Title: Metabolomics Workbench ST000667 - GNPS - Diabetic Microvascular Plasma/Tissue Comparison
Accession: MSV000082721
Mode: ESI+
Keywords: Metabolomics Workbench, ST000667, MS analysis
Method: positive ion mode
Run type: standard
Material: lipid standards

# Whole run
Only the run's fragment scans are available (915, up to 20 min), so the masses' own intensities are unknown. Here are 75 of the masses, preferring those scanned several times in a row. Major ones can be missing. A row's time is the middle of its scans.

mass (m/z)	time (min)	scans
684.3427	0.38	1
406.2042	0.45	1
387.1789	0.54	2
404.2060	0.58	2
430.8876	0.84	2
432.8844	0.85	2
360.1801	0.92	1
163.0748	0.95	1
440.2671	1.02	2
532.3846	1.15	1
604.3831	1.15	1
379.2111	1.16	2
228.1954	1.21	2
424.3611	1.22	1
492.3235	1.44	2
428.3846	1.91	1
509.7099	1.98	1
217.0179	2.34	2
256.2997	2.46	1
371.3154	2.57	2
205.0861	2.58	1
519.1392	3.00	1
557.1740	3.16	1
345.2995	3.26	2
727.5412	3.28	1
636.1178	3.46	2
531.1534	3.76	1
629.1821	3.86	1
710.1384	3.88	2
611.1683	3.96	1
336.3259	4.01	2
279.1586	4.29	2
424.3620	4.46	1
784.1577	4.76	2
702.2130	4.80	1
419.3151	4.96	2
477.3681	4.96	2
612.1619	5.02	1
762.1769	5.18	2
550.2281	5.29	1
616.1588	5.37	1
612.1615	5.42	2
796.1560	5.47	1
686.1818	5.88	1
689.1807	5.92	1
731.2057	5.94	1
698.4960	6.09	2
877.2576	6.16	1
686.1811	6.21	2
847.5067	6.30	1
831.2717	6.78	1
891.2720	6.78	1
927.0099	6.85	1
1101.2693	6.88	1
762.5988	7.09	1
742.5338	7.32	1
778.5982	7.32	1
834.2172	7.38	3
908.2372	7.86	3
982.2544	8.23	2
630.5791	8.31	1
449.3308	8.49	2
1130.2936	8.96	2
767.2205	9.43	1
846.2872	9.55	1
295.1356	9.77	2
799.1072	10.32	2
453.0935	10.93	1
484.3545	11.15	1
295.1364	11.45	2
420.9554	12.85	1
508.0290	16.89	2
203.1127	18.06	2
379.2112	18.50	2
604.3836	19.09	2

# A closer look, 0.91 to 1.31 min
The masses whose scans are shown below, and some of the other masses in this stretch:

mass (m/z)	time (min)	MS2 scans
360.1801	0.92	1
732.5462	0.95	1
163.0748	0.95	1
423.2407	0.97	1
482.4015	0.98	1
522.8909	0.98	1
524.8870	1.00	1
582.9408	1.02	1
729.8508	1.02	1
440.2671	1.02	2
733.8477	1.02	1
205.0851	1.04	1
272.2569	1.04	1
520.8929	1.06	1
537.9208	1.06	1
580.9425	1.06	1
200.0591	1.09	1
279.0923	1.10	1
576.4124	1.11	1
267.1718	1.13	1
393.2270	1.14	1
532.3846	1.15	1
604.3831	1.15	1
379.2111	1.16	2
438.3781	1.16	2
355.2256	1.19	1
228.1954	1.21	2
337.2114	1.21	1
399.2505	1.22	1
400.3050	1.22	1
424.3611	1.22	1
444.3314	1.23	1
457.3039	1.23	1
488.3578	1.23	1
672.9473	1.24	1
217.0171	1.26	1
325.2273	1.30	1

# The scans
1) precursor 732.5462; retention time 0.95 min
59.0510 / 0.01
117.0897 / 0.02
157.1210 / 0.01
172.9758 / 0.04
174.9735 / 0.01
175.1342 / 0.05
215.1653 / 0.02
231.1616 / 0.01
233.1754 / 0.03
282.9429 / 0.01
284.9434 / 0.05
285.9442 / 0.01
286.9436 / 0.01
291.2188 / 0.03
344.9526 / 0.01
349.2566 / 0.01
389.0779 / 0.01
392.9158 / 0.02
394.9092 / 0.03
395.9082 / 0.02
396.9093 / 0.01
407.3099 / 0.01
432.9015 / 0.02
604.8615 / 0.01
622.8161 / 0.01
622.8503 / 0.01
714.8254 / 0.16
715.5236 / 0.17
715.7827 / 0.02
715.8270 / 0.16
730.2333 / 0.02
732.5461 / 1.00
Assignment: Best ion formula, uncertain: C36H78NO13+.

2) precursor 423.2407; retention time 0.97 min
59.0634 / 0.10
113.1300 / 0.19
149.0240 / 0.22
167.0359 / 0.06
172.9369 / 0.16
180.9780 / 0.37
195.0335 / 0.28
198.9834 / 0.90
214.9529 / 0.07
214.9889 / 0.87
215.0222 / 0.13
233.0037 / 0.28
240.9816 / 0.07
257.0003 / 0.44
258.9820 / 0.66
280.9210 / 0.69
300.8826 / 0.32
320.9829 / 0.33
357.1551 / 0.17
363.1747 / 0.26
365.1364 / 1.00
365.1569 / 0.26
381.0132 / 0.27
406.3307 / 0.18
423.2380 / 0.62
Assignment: Composition C20H39O7S+; not identified further. This ion alone may not settle the call. Much of the strong signal is not assigned to this ion.

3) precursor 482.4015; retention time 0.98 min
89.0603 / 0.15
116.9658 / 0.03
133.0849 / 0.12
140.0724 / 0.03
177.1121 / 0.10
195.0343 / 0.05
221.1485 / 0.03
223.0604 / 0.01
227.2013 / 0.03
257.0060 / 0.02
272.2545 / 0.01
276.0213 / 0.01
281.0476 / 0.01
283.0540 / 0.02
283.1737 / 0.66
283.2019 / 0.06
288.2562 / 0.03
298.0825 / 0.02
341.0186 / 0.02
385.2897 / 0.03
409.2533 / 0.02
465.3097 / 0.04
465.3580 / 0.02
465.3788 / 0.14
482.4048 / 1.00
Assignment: Ion C25H56NO7+, likely [M+NH4]+ of C25H52O7; structure open. (p = 0.90). Class: Organooxygen compounds.
Peak formulas, by exact mass: 482.4048: precursor; 465.3788: C25H53O7+ loss of NH3; 283.1737: C12H27O7+ loss of C13H29N; 227.2013: C14H27O2+
Candidates for C25H52O7 [M+NH4]+, with the chance of each: CCCCCCCCCCCCCOCCOCCOCCOCCOCCOCCO: 0.19; CCCCCCCCCCCC(C)OCCOCCOCCOCCOCCOCCO (in silico): 0.10; something else: 0.71

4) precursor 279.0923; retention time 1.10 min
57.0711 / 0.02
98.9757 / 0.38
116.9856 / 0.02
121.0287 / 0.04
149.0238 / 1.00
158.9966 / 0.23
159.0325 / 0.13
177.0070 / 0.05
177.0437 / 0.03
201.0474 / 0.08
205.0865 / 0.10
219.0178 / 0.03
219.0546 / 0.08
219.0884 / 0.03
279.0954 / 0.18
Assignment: Likely metal adduct ion. (p = 0.56)

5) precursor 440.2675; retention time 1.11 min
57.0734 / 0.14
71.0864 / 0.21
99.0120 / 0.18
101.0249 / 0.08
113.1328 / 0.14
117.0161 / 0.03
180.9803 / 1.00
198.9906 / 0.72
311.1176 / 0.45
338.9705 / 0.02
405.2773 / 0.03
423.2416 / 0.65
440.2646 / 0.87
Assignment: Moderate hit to Docusate, O(CC(CC)CCCC)C(=O)C(CC(=O)OCC(CC)CCCC)S(=O)(=O)O; C20H38O7S as [M+NH4]+. The formula is firmer than the structure.
Peak formulas, by exact mass: 440.2646: precursor; 198.9906: C4H7O7S+; 180.9803: C4H5O6S+; 71.0864: C5H11+

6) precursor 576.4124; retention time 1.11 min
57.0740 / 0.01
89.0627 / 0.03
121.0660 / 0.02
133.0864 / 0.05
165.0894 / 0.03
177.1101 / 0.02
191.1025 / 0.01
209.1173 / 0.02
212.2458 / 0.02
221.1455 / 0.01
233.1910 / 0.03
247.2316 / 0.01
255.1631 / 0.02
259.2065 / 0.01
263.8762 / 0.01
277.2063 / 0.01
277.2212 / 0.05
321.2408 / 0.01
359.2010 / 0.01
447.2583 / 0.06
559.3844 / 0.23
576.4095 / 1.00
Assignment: [M+NH4]+ of C30H54O9; best candidate, uncertain: Anapoe-X-114, CC(C)(C)CC(C)(C)c1ccc(OCCOCCOCCOCCOCCOCCOCCOCCO)cc1. This scan alone may not settle the call. (p = 0.54).
Peak formulas, by exact mass: 576.4095: precursor; 559.3844: C30H55O9+ loss of NH3; 447.2583: C22H39O9+ loss of C8H19N; 233.1910: C16H25O+; 209.1173: C12H17O3+; 165.0894: C10H13O2+; 133.0864: C6H13O3+
Candidates for C30H54O9 [M+NH4]+, with the chance of each: Anapoe-X-114, CC(C)(C)CC(C)(C)c1ccc(OCCOCCOCCOCCOCCOCCOCCOCCO)cc1: 0.54; CCCCCCCCc1ccc(OCCOCCOCCOCCOCCOCCOCCOCCO)cc1: 0.04; something else: 0.42

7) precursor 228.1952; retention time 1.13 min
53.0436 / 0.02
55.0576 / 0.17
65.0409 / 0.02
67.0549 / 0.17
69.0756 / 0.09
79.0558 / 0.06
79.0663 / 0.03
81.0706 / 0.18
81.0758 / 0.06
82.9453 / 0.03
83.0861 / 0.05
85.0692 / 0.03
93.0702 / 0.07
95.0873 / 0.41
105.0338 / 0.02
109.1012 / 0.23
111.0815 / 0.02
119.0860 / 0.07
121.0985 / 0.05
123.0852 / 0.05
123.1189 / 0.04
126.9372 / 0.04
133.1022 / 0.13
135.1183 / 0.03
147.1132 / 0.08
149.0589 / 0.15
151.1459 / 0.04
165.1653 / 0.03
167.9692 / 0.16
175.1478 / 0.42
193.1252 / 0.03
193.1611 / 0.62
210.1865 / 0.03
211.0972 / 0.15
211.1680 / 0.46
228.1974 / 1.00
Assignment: Losses from the precursor: NH3 to 211.1680. Small ions: 109.1012 C8H13+, 83.0861 C6H11+, 81.0706 C6H9+, 67.0549 C5H7+.

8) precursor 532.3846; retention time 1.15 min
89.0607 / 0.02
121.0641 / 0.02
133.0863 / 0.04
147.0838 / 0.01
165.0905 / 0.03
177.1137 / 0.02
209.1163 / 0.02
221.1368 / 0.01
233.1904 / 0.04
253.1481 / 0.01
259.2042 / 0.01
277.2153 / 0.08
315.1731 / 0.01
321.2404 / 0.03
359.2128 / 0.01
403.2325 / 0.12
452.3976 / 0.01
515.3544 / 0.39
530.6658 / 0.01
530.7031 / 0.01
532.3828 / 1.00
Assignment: Likely CC(C)(C)CC(C)(C)c1ccc(OCCOCCOCCOCCOCCOCCOCCO)cc1 (C28H50O8, [M+NH4]+). (p = 0.72).
Peak formulas, by exact mass: 532.3828: precursor; 515.3544: C28H51O8+ loss of NH3; 403.2325: C20H35O8+ loss of C8H19N; 277.2153: C18H29O2+; 233.1904: C16H25O+; 209.1163: C12H17O3+; 165.0905: C10H13O2+; 121.0641: C8H9O+
Candidates for C28H50O8 [M+NH4]+, with the chance of each: CC(C)(C)CC(C)(C)c1ccc(OCCOCCOCCOCCOCCOCCOCCO)cc1: 0.72; CCCCCC(C)(C)c1ccc(OCCOCCOCCOCCOCCOCCOCCO)cc1: 0.03; something else: 0.25

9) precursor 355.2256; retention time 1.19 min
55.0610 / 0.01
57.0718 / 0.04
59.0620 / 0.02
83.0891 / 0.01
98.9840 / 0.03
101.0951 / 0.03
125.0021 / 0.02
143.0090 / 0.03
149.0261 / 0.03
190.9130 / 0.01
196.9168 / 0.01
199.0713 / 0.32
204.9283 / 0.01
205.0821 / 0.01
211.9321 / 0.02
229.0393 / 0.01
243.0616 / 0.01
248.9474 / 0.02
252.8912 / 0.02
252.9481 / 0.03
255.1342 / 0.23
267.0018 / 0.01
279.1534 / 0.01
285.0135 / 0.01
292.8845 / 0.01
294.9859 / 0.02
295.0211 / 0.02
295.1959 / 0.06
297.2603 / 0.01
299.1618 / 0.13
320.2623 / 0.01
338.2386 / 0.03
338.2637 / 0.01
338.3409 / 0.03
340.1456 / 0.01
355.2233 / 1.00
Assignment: Losses from the precursor: C4H8 to 299.1618. Tentative formulas, best first: C16H36O6P+, score 0.11.

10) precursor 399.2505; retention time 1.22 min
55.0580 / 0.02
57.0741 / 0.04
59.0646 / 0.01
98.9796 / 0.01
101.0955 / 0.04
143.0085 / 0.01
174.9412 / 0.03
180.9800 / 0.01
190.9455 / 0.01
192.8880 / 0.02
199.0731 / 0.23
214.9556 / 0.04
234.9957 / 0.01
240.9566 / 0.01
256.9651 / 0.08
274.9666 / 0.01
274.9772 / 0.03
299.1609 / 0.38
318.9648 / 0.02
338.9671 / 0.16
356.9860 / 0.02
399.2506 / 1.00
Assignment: Tri(butoxyethyl)phosphate, CCCCOCCOP(=O)(OCCOCCCC)OCCOCCCC or a close isomer (C18H39O7P, [M+H]+). (p = 0.94).
Peak formulas, by exact mass: 399.2506: precursor; 299.1609: C12H28O6P+ loss of C6H12O; 199.0731: C6H16O5P+; 101.0955: C6H13O+
Candidates for C18H39O7P [M+H]+, with the chance of each: Tri(butoxyethyl)phosphate, CCCCOCCOP(=O)(OCCOCCCC)OCCOCCCC: 0.48; something else: 0.52

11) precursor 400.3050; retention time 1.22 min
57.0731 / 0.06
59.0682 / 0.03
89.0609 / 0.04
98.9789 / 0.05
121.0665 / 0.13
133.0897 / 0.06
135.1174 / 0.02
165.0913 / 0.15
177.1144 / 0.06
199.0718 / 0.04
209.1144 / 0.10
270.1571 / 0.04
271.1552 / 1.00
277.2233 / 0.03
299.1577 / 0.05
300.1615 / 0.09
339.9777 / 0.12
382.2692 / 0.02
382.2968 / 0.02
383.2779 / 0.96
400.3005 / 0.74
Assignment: Losses from the precursor: NH3 to 383.2779. Tentative formulas, best first: C22H42NO5+, score 0.90. If C22H42NO5+: fragments: 383.2779 C22H39O5+, 271.1552 C14H23O5+, 165.0913 C10H13O2+. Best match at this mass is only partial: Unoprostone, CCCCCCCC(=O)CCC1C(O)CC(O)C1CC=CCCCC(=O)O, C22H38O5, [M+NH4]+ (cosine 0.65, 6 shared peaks).

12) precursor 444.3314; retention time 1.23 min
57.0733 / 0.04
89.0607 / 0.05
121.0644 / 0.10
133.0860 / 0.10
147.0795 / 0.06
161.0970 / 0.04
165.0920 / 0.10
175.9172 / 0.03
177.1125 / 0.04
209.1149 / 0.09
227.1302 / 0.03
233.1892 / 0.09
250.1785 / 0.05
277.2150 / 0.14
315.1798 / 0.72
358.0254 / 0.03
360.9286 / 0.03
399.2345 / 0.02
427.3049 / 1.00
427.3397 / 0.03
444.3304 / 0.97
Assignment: Likely CC(C)(C)CC(C)(C)c1ccc(OCCOCCOCCOCCOCCO)cc1 (C24H42O6, [M+NH4]+). (p = 0.73).
Peak formulas, by exact mass: 444.3304: precursor; 427.3049: C24H43O6+ loss of NH3; 315.1798: C16H27O6+ loss of C8H19N; 233.1892: C16H25O+; 147.0795: C10H11O+; 121.0644: C8H9O+
Candidates for C24H42O6 [M+NH4]+, with the chance of each: CC(C)(C)CC(C)(C)c1ccc(OCCOCCOCCOCCOCCO)cc1: 0.73; CCCCCC(C)(C)c1ccc(OCCOCCOCCOCCOCCO)cc1: 0.05; something else: 0.22

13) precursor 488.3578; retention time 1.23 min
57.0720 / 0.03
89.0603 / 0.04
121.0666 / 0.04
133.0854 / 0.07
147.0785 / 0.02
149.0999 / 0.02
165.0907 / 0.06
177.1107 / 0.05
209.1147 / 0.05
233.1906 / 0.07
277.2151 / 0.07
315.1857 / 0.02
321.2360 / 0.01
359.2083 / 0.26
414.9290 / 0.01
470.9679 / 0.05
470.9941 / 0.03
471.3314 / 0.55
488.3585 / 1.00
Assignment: Likely CC(C)(C)CC(C)(C)c1ccc(OCCOCCOCCOCCOCCOCCO)cc1 (C26H46O7, [M+NH4]+). (p = 0.77).
Peak formulas, by exact mass: 488.3585: precursor; 471.3314: C26H47O7+ loss of NH3; 359.2083: C18H31O7+ loss of C8H19N; 233.1906: C16H25O+; 165.0907: C10H13O2+
Candidates for C26H46O7 [M+NH4]+, with the chance of each: CC(C)(C)CC(C)(C)c1ccc(OCCOCCOCCOCCOCCOCCO)cc1: 0.77; something else: 0.23

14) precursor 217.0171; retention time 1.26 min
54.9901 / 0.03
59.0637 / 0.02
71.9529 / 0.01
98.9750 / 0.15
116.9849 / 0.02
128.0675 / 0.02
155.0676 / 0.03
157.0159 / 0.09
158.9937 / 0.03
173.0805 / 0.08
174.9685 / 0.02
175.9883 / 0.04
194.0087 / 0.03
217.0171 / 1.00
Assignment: Likely metal adduct ion. (p = 0.62)

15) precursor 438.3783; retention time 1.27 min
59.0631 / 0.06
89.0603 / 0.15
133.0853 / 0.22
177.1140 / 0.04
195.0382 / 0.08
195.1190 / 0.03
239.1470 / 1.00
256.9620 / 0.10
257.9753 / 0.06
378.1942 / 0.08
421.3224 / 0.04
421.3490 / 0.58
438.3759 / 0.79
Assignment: Ion C23H52NO6+, likely [M+NH4]+ of C23H48O6; structure open. (p = 0.96).
Peak formulas, by exact mass: 438.3759: precursor; 421.3490: C23H49O6+ loss of NH3; 239.1470: C10H23O6+ loss of C13H29N
Candidates for C23H48O6 [M+NH4]+, with the chance of each: 2-[2-[2-[2-(2-tridecoxyethoxy)ethoxy]ethoxy]ethoxy]ethanol, CCCCCCCCCCCCCOCCOCCOCCOCCOCCO: 0.20; CCCCCCCCCCCC(C)OCCOCCOCCOCCOCCO (in silico): 0.08; CC(C)CC(C)CCCC(C)CCOCCOCCOCCOCCOCCO: 0.03; something else: 0.69

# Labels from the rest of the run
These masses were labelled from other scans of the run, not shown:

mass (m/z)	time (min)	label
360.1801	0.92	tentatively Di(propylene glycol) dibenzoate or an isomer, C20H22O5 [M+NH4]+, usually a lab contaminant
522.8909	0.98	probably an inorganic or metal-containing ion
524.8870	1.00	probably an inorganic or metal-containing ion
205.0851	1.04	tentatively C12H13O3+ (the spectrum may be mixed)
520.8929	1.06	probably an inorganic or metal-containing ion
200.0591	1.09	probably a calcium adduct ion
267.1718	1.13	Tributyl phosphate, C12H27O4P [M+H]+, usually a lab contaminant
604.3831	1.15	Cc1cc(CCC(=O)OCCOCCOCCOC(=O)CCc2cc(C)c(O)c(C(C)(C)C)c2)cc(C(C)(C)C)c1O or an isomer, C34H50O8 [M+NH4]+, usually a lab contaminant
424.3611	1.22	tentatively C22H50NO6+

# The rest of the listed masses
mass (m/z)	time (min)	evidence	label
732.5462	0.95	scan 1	tentatively C36H78NO13+
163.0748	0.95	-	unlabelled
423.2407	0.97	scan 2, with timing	probably [M+H]+ of the molecule that gives 440.2671 (tentatively Docusate or an isomer), usually a lab contaminant
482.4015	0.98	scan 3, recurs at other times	probably C25H52O7 [M+NH4]+ (perhaps background, or a peak's tail)
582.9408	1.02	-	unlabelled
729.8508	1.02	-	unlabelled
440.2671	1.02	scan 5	tentatively Docusate or an isomer, C20H38O7S [M+NH4]+, usually a lab contaminant
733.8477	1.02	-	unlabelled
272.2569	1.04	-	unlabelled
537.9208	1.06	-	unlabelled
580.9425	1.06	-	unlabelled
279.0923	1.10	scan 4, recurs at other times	probably a metal adduct ion (perhaps background, or a peak's tail)
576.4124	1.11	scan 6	tentatively Anapoe-X-114, C30H54O9 [M+NH4]+, usually a lab contaminant
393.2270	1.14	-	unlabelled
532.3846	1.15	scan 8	likely CC(C)(C)CC(C)(C)c1ccc(OCCOCCOCCOCCOCCOCCOCCO)cc1, C28H50O8 [M+NH4]+, usually a lab contaminant
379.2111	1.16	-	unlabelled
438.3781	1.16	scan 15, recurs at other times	probably C23H48O6 [M+NH4]+ (perhaps background, or a peak's tail)
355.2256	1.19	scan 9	unlabelled
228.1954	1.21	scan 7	unlabelled
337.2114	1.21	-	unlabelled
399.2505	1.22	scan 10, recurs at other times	Tri(butoxyethyl)phosphate or an isomer, C18H39O7P [M+H]+, usually a lab contaminant (perhaps background, or a peak's tail)
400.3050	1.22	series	probably a PEG-type polymer or detergent, one of a series with steps of C2H4O
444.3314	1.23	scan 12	likely CC(C)(C)CC(C)(C)c1ccc(OCCOCCOCCOCCOCCO)cc1, C24H42O6 [M+NH4]+, usually a lab contaminant
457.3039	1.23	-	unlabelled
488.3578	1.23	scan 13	likely CC(C)(C)CC(C)(C)c1ccc(OCCOCCOCCOCCOCCOCCO)cc1, C26H46O7 [M+NH4]+, usually a lab contaminant
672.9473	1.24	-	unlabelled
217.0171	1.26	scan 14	probably a metal adduct ion
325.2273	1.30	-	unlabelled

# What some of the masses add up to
- At 1.02 min, 2 masses probably come from one molecule, tentatively Docusate or an isomer (C20H38O7S), usually a lab contaminant: 440.2671 [M+NH4]+ and 423.2407 [M+H]+.